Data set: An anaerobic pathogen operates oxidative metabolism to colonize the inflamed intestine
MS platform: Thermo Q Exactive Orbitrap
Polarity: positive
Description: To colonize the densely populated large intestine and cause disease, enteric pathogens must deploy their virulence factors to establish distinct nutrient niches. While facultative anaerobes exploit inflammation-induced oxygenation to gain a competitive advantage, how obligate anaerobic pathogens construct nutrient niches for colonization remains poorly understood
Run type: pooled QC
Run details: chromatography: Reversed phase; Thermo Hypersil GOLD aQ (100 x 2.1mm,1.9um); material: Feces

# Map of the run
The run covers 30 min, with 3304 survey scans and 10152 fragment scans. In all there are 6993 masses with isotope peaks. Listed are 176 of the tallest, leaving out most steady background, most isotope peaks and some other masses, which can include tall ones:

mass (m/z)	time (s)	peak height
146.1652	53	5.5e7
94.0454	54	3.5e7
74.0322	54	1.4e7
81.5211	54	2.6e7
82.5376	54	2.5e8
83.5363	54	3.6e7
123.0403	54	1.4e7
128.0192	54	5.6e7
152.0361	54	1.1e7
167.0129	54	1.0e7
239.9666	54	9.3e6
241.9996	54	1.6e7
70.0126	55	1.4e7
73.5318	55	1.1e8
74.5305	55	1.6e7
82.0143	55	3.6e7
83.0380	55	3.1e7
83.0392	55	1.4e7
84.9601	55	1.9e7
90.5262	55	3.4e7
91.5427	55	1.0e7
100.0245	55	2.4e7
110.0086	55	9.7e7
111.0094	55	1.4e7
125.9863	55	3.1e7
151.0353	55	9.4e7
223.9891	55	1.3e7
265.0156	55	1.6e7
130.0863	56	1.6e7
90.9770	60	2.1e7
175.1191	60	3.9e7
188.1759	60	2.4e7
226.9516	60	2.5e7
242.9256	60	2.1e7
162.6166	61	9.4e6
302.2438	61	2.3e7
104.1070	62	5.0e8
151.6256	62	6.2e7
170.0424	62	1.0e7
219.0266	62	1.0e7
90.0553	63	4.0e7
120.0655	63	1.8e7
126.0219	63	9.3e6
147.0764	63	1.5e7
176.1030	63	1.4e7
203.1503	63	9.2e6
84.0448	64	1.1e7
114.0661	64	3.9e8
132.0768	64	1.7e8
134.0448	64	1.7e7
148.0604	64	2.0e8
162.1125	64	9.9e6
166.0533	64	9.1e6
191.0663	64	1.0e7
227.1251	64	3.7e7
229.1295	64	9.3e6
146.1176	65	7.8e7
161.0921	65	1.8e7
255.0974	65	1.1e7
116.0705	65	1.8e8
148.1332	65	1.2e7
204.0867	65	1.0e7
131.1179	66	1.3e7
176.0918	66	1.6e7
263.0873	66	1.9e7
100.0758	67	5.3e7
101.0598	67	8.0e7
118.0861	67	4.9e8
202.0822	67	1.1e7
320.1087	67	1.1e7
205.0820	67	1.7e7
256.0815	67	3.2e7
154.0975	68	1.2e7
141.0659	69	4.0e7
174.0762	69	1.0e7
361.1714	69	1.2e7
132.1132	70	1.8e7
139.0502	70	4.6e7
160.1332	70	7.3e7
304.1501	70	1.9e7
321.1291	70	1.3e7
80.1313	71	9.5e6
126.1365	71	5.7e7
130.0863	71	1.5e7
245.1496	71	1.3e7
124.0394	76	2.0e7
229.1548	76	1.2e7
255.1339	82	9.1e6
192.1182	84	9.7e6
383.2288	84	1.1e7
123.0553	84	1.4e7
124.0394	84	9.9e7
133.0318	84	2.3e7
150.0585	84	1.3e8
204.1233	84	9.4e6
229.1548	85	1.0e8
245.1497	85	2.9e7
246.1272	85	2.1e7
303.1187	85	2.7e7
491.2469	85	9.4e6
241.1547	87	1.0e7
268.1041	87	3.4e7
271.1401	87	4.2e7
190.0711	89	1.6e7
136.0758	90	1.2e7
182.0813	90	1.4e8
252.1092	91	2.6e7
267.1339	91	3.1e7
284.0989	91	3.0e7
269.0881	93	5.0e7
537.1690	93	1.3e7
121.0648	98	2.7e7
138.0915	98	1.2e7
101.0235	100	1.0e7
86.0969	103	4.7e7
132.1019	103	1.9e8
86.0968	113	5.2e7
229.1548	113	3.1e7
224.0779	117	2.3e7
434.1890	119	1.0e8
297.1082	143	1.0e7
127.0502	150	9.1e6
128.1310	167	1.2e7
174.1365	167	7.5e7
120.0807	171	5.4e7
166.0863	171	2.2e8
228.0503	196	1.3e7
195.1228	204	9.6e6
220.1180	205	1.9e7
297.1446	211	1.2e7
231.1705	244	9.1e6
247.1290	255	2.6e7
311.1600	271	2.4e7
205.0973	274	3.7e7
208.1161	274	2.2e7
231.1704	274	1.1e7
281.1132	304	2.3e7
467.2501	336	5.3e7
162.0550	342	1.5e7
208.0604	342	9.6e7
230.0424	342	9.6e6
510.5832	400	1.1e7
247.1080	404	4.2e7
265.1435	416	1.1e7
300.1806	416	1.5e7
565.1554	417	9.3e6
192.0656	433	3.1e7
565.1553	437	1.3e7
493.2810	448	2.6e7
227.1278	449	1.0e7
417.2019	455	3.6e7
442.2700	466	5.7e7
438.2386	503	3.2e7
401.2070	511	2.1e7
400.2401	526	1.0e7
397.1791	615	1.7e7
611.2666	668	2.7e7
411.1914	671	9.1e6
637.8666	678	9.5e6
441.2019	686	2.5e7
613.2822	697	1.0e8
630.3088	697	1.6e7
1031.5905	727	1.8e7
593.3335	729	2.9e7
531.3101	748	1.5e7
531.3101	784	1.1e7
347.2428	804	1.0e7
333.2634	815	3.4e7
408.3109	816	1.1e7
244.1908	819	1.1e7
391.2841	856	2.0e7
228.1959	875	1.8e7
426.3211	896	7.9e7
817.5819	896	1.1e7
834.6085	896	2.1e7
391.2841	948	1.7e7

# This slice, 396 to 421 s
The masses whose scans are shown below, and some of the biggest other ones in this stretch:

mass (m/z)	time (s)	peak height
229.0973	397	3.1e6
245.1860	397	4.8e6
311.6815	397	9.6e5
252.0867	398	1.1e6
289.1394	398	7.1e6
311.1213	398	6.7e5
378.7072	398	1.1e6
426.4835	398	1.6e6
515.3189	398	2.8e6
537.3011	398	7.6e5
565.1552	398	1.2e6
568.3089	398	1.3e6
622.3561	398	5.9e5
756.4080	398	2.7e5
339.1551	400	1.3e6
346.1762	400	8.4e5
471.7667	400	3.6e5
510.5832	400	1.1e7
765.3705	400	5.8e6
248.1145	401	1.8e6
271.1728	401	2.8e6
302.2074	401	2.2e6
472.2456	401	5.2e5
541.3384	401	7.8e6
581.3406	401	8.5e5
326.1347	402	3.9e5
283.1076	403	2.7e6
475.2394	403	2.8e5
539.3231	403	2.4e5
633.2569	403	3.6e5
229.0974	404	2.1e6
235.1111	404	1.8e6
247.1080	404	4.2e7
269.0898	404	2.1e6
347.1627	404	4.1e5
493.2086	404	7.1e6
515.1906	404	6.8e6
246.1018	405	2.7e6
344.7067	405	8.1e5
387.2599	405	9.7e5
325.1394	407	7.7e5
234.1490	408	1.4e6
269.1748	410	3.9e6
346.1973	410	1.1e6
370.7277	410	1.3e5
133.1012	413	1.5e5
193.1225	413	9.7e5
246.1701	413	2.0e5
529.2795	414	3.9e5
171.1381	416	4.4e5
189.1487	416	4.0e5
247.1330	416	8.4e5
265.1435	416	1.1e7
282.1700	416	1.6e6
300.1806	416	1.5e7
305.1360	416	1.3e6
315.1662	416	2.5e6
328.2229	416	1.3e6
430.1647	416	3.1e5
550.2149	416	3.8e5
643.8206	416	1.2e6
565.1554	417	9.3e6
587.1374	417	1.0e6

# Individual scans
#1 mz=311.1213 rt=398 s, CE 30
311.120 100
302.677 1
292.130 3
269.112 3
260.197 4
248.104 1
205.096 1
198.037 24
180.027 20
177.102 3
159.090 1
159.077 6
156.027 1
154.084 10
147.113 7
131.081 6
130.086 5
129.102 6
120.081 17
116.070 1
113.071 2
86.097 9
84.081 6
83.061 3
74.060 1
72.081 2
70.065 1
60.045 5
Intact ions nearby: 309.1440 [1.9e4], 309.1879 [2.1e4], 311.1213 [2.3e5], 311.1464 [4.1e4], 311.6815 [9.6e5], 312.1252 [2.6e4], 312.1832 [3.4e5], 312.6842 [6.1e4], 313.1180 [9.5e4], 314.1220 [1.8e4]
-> The ion is C12H20N2NaO6+. This ion alone may not settle the call. Estimated probability 0.91.

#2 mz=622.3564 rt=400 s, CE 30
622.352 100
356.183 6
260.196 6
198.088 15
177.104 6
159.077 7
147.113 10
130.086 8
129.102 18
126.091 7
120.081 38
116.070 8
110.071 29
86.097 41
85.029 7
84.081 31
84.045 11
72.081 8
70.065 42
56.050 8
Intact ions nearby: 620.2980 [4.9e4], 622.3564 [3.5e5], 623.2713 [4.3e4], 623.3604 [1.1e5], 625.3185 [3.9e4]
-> Small ions: 120.081 C8H10N+, 110.071 C5H8N3+, 86.097 C5H12N+, 84.081 C5H10N+, 70.065 C4H8N+. Commonly read as 120.081 (phenylalanine immonium), 110.071 (histidine immonium), 86.097 (leucine or isoleucine immonium), though other structures fit. No confident formula. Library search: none.

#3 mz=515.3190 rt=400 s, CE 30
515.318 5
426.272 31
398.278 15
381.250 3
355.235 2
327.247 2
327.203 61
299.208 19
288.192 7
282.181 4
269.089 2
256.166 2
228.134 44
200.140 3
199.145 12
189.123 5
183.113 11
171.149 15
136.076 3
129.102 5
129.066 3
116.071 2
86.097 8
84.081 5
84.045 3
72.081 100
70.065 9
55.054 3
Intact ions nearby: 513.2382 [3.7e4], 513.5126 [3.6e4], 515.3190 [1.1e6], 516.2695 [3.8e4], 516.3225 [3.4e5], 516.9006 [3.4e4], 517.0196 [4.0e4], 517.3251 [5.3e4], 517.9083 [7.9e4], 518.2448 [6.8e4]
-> Assigned ions: 426.272 C20H36N5O5+, 327.203 C15H27N4O4+, 299.208 C14H27N4O3+, 228.134 C10H18N3O3+, 171.149 C9H19N2O+, 72.081 C4H10N+. Likely formula C23H42N6O7 ([M+H]+, ion C23H43N6O7+). Estimated probability 0.80. Class: Carboxylic acids and derivatives.
Candidates for C23H42N6O7 [M+H]+, with the chance of each: CC(NC(=O)C(NC(=O)C(C)NC(=O)CNC(=O)C(NC(=O)C(N)C(C)C)C(C)C)C(C)C)C(=O)O (in silico), p=0.13; not listed, p=0.87

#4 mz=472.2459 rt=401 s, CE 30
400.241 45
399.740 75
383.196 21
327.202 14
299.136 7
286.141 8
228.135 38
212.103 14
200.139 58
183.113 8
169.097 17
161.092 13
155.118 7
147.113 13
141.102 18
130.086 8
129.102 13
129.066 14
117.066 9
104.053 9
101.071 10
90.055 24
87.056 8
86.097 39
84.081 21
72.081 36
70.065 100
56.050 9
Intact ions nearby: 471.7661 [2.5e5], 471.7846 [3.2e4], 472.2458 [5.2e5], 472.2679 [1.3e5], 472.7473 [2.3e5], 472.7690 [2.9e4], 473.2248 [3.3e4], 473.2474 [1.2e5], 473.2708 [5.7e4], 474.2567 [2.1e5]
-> Small ions: 90.055 C3H8NO2+, 86.097 C5H12N+, 84.081 C5H10N+, 72.081 C4H10N+, 70.065 C4H8N+. Commonly read as 86.097 (leucine or isoleucine immonium), 84.081 (lysine or pipecolate immonium), 70.065 (proline immonium), though other structures fit. No confident formula. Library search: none. The spectrum may be mixed.

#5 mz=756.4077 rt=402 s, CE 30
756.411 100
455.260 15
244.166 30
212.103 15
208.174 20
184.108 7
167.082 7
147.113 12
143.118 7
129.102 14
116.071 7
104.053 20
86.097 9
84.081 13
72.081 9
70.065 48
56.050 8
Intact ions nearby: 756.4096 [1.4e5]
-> Ion formula probably C33H58N9O9S+. Estimated probability 0.77.

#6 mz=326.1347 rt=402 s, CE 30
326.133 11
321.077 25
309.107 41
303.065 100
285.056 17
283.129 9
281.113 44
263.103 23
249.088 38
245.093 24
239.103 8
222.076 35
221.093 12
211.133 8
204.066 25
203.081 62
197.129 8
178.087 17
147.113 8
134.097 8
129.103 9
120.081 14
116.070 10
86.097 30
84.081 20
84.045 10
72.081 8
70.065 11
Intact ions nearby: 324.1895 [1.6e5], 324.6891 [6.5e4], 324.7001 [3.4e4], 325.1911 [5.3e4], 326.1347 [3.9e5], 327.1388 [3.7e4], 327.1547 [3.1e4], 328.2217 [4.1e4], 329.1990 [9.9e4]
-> Losses from the precursor: NH3 to 309.107, CH3NO to 281.113. The ion is C14H20N3O6+. Estimated probability 0.99.

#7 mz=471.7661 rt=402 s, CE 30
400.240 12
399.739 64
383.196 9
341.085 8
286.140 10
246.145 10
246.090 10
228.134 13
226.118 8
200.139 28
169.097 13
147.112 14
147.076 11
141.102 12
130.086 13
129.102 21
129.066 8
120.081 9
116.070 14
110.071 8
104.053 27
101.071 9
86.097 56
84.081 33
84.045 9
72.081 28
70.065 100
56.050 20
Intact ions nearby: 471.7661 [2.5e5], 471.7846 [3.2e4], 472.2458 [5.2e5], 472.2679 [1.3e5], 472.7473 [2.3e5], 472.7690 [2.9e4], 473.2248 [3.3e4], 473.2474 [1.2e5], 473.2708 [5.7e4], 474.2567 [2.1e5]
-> Small ions: 129.102 C6H13N2O+, 86.097 C5H12N+, 84.081 C5H10N+, 72.081 C4H10N+, 70.065 C4H8N+. Commonly read as 86.097 (leucine or isoleucine immonium), 84.081 (lysine or pipecolate immonium), 70.065 (proline immonium), though other structures fit. No confident formula. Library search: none. The spectrum may be mixed.

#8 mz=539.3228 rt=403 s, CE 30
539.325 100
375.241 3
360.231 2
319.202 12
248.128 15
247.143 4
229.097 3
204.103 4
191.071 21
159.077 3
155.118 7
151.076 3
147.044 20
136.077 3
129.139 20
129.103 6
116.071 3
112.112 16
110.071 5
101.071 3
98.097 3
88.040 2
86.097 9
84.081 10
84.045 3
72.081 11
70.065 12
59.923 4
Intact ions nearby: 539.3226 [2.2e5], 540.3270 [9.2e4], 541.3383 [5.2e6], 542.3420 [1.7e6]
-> Likely formula C30H42N4O5 ([M+H]+, ion C30H43N4O5+). Estimated probability 0.79.
Candidates for C30H42N4O5 [M+H]+, with the chance of each: COc1ccc(C=CC(=O)N2CCCCNCCCNC(c3ccc(O)cc3)CC(=O)NCCC2)cc1OC (in silico), p=0.11; not listed, p=0.89

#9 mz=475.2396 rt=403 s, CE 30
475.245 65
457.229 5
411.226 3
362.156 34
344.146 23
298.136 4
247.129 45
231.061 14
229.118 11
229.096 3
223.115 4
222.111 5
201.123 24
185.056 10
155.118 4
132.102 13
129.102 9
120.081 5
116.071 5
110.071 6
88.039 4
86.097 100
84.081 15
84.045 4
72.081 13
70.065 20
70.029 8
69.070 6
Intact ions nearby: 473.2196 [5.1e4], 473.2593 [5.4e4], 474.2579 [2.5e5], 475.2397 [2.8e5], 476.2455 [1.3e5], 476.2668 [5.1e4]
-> Formula candidates: C20H35N4O9+ 0.53. Top candidate: [M+H]+ of C20H34N4O9. Assuming C20H35N4O9+: assigned ions: 362.156 C14H24N3O8+, 247.129 C10H19N2O5+, 201.123 C9H17N2O3+, 86.097 C5H12N+. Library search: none.

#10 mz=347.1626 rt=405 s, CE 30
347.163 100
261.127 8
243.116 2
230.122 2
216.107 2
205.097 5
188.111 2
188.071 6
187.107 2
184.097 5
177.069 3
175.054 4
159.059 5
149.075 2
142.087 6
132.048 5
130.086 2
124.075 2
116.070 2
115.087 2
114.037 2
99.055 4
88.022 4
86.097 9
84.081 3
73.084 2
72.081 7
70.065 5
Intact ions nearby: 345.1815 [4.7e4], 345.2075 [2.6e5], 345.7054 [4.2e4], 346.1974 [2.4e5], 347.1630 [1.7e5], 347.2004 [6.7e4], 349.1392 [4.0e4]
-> Small ions: 142.087 C7H12NO2+, 99.055 C4H7N2O+, 86.097 C5H12N+, 72.081 C4H10N+, 70.065 C4H8N+. Commonly read as 86.097 (leucine or isoleucine immonium), 70.065 (proline immonium), though other structures fit. Formula candidates: C15H27N2O5S+ 0.11. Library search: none.

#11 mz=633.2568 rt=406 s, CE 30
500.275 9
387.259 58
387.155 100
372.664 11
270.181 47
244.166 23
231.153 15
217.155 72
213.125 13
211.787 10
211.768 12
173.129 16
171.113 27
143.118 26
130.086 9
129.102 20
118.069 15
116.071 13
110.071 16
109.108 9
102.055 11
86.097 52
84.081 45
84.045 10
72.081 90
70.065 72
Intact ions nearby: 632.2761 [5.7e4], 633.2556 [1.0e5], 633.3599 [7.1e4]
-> Small ions: 171.113 C8H15N2O2+, 143.118 C7H15N2O+, 84.081 C5H10N+, 72.081 C4H10N+, 70.065 C4H8N+. Commonly read as 84.081 (lysine or pipecolate immonium), 70.065 (proline immonium), though other structures fit. No confident formula. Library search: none.

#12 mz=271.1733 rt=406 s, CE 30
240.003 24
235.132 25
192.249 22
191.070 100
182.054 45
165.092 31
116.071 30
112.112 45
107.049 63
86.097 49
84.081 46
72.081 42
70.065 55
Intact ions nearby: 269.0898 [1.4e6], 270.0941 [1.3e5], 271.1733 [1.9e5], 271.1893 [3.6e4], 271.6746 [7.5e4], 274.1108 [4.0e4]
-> Likely multiply charged ion. This ion alone may not settle the call. Estimated probability 0.90.

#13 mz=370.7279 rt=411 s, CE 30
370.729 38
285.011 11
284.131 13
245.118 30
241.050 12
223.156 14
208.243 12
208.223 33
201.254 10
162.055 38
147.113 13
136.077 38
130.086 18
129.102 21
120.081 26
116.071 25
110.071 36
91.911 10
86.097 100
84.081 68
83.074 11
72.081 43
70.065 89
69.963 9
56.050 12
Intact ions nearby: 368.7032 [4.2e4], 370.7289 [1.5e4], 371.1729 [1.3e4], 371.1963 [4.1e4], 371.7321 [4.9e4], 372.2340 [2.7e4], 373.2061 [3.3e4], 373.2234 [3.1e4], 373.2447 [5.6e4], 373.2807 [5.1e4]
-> Small ions: 110.071 C5H8N3+, 86.097 C5H12N+, 84.081 C5H10N+, 72.081 C4H10N+, 70.065 C4H8N+. Commonly read as 110.071 (histidine immonium), 86.097 (leucine or isoleucine immonium), 84.081 (lysine or pipecolate immonium), though other structures fit. No confident formula. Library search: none. The spectrum may be mixed.

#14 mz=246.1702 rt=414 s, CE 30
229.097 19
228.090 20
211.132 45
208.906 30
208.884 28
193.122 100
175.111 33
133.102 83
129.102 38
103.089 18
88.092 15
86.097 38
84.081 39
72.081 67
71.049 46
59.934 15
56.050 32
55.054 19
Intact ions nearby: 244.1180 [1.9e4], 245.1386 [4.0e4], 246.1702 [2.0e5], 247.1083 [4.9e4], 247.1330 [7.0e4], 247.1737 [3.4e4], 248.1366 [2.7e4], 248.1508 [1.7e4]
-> Peaks explained: 193.122 C12H17O2+, 133.102 C10H13+. The ion is C12H24NO4+. Estimated probability 1.00.

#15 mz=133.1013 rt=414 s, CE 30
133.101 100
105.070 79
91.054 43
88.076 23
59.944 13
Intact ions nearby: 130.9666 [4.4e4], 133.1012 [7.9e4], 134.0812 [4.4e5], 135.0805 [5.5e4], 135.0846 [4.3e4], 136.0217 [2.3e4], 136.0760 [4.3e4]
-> Comes out with scan 14, whose fragments include this mass, so it may be a piece broken off in the ion source. Without that clue: Peaks explained: 105.070 C8H9+, 91.054 C7H7+. The ion is C10H13+. May be an in-source fragment. Estimated probability 1.00.

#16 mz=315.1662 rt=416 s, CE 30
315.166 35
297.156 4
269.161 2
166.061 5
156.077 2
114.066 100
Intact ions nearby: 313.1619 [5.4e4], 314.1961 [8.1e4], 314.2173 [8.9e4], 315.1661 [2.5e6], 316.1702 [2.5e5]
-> Likely formula C13H22N4O5 ([M+H]+, ion C13H23N4O5+). Estimated probability 0.86.

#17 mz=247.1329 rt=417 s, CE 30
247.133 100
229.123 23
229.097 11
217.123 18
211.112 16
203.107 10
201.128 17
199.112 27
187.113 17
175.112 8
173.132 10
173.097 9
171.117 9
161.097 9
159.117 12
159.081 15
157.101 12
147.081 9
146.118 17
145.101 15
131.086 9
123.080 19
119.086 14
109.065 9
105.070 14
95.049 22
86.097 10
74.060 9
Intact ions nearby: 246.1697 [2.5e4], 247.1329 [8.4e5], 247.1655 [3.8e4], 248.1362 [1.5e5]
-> Losses from the precursor: H2O to 229.123, CH2O to 217.123, CH2O2 to 201.128, C2H4O2 to 187.113. Small ions: 145.101 C11H13+, 123.080 C8H11O+, 119.086 C9H11+, 105.070 C8H9+, 95.049 C6H7O+. No confident formula. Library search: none.

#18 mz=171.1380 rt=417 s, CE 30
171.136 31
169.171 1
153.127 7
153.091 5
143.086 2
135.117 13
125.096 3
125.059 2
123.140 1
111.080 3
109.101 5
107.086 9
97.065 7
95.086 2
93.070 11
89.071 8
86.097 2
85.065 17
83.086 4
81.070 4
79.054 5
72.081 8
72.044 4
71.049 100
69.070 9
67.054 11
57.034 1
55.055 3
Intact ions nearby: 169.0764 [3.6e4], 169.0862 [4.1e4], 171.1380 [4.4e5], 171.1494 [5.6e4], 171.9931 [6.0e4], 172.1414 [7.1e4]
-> Assigned ions: 135.117 C10H15+, 85.065 C5H9O+, 71.049 C4H7O+. The ion is C10H19O2+. May be an in-source fragment. Estimated probability 1.00.

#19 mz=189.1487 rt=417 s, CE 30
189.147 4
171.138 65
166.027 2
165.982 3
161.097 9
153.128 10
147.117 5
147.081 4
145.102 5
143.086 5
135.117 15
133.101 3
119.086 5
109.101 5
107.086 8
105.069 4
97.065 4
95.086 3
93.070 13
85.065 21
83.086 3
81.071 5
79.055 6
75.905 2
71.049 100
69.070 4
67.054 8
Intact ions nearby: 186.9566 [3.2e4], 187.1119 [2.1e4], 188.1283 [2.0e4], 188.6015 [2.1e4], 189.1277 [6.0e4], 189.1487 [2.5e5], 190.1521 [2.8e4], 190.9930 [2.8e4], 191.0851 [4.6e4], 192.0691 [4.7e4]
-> Likely formula C10H20O3 ([M+H]+, ion C10H21O3+). Estimated probability 0.94.
Candidates for C10H20O3 [M+H]+, with the chance of each: 10-Hydroxydecanoic acid, O=C(O)CCCCCCCCCO, p=0.06; 2,6-Dimethyl-7-octene-2,3,6-triol, C=CC(C)(O)CCC(O)C(C)(C)O, p=0.04; not listed, p=0.90

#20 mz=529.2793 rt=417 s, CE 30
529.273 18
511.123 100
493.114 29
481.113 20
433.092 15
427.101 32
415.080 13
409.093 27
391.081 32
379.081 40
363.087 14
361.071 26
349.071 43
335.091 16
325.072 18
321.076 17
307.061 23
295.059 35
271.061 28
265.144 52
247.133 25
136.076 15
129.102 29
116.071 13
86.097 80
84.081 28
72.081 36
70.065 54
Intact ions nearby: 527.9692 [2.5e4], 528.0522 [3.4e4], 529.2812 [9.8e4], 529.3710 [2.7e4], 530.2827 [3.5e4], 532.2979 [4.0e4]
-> The ion at 265.144 would be the monomer if this is a proton-bound dimer. Small ions: 136.076 C8H10NO+, 129.102 C6H13N2O+, 86.097 C5H12N+, 72.081 C4H10N+, 70.065 C4H8N+. Commonly read as 136.076 (tyrosine immonium), 86.097 (leucine or isoleucine immonium), 70.065 (proline immonium), though other structures fit. No confident formula. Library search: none.

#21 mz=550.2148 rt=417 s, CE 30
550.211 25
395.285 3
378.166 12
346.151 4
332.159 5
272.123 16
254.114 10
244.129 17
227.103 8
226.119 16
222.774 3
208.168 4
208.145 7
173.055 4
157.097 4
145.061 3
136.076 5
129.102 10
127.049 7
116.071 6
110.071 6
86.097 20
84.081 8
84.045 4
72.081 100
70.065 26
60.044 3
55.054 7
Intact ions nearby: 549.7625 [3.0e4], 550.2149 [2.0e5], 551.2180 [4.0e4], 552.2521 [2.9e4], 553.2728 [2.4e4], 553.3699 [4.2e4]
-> Small ions: 129.102 C6H13N2O+, 86.097 C5H12N+, 84.081 C5H10N+, 72.081 C4H10N+, 70.065 C4H8N+. Commonly read as 86.097 (leucine or isoleucine immonium), 70.065 (proline immonium), though other structures fit. No confident formula. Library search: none.

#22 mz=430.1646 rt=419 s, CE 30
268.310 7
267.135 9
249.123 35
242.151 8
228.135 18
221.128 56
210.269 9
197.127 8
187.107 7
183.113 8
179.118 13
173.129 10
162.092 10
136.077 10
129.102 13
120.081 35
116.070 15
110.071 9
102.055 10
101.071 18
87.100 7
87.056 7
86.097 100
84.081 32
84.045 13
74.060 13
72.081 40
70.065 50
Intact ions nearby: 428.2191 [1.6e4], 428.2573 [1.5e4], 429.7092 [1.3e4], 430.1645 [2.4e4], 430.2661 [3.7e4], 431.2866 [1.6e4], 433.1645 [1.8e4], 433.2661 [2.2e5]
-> Small ions: 120.081 C8H10N+, 86.097 C5H12N+, 84.081 C5H10N+, 72.081 C4H10N+, 70.065 C4H8N+. Commonly read as 120.081 (phenylalanine immonium), 86.097 (leucine or isoleucine immonium), 84.081 (lysine or pipecolate immonium), though other structures fit. Formula candidates: C18H28N3O7S+ 0.35. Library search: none. The spectrum may be mixed.

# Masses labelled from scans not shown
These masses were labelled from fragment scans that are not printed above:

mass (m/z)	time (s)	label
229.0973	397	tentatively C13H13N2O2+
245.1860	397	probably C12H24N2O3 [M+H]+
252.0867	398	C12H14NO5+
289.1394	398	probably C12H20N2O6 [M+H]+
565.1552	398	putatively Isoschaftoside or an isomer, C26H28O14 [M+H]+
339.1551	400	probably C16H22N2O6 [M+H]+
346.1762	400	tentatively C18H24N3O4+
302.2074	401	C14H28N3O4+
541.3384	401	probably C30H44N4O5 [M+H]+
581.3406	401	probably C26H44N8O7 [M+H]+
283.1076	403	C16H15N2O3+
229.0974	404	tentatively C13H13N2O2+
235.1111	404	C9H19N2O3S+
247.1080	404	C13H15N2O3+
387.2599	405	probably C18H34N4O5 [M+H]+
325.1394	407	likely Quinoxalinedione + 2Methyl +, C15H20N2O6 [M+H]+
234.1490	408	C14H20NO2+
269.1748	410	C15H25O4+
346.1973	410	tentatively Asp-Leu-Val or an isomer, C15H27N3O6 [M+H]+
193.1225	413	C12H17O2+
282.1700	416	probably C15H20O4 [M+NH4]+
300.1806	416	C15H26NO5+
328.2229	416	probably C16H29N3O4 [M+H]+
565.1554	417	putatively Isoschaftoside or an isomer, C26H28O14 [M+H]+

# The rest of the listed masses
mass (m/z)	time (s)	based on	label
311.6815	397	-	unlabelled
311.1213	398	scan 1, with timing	probably [M+Na]+ of the molecule that gives 289.1394 (C12H20N2O6)
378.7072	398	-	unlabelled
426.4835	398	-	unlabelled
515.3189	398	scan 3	probably C23H42N6O7 [M+H]+
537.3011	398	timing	probably [M+Na]+ of the molecule that gives 515.3189 (C23H42N6O7)
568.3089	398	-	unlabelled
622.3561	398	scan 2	unlabelled
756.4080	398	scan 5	tentatively C33H58N9O9S+
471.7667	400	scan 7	unlabelled
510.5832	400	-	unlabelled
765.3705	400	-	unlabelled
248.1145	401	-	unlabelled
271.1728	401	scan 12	probably a multiply charged ion
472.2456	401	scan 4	unlabelled
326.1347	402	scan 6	C14H20N3O6+
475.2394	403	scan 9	unlabelled
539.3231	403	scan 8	probably C30H42N4O5 [M+H]+
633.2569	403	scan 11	unlabelled
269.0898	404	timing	probably [M+Na]+ of the molecule that gives 247.1080 (C13H14N2O3)
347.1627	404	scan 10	unlabelled
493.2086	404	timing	probably [2M+H]+ of the molecule that gives 247.1080 (C13H14N2O3)
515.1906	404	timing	probably [2M+Na]+ of the molecule that gives 247.1080 (C13H14N2O3)
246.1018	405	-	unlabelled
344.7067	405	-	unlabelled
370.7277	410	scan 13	unlabelled
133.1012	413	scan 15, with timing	C10H13+, probably an in-source fragment of the molecule that gives 246.1701 (C12H24NO4+)
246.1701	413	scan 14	C12H24NO4+
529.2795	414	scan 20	unlabelled
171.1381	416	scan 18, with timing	probably [M+H-H2O]+ of the molecule that gives 189.1487 (C10H20O3)
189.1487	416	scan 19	probably C10H20O3 [M+H]+
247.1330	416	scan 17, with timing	probably [M+H-2H2O]+ of the molecule that gives 300.1806 (C15H22O5)
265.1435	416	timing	probably [M+H-H2O]+ of the molecule that gives 300.1806 (C15H22O5)
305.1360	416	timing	probably [M+Na]+ of the molecule that gives 300.1806 (C15H22O5)
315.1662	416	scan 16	probably C13H22N4O5 [M+H]+
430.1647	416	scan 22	unlabelled
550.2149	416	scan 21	unlabelled
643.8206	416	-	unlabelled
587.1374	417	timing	probably [M+Na]+ of the molecule that gives 565.1554 (putatively Isoschaftoside or an isomer)

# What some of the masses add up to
- At 398 s, 2 masses probably come from one molecule, C23H42N6O7: 515.3189 [M+H]+ and 537.3011 [M+Na]+.
- At 398 s, 2 masses probably come from one molecule, C12H20N2O6: 289.1394 [M+H]+ and 311.1213 [M+Na]+.
- At 404 s, 4 masses probably come from one molecule, C13H14N2O3: 247.1080 [M+H]+, 269.0898 [M+Na]+, 493.2086 [2M+H]+ and 515.1906 [2M+Na]+.
- At 416 s, 2 masses probably come from one molecule, C10H20O3: 189.1487 [M+H]+ and 171.1381 [M+H-H2O]+.
- At 416 s, 4 masses probably come from one molecule, C15H22O5: 300.1806 [M+NH4]+, 305.1360 [M+Na]+, 265.1435 [M+H-H2O]+ and 247.1330 [M+H-2H2O]+.
- At 417 s, 2 masses probably come from one molecule, putatively Isoschaftoside or an isomer (C26H28O14): 565.1554 [M+H]+ and 587.1374 [M+Na]+.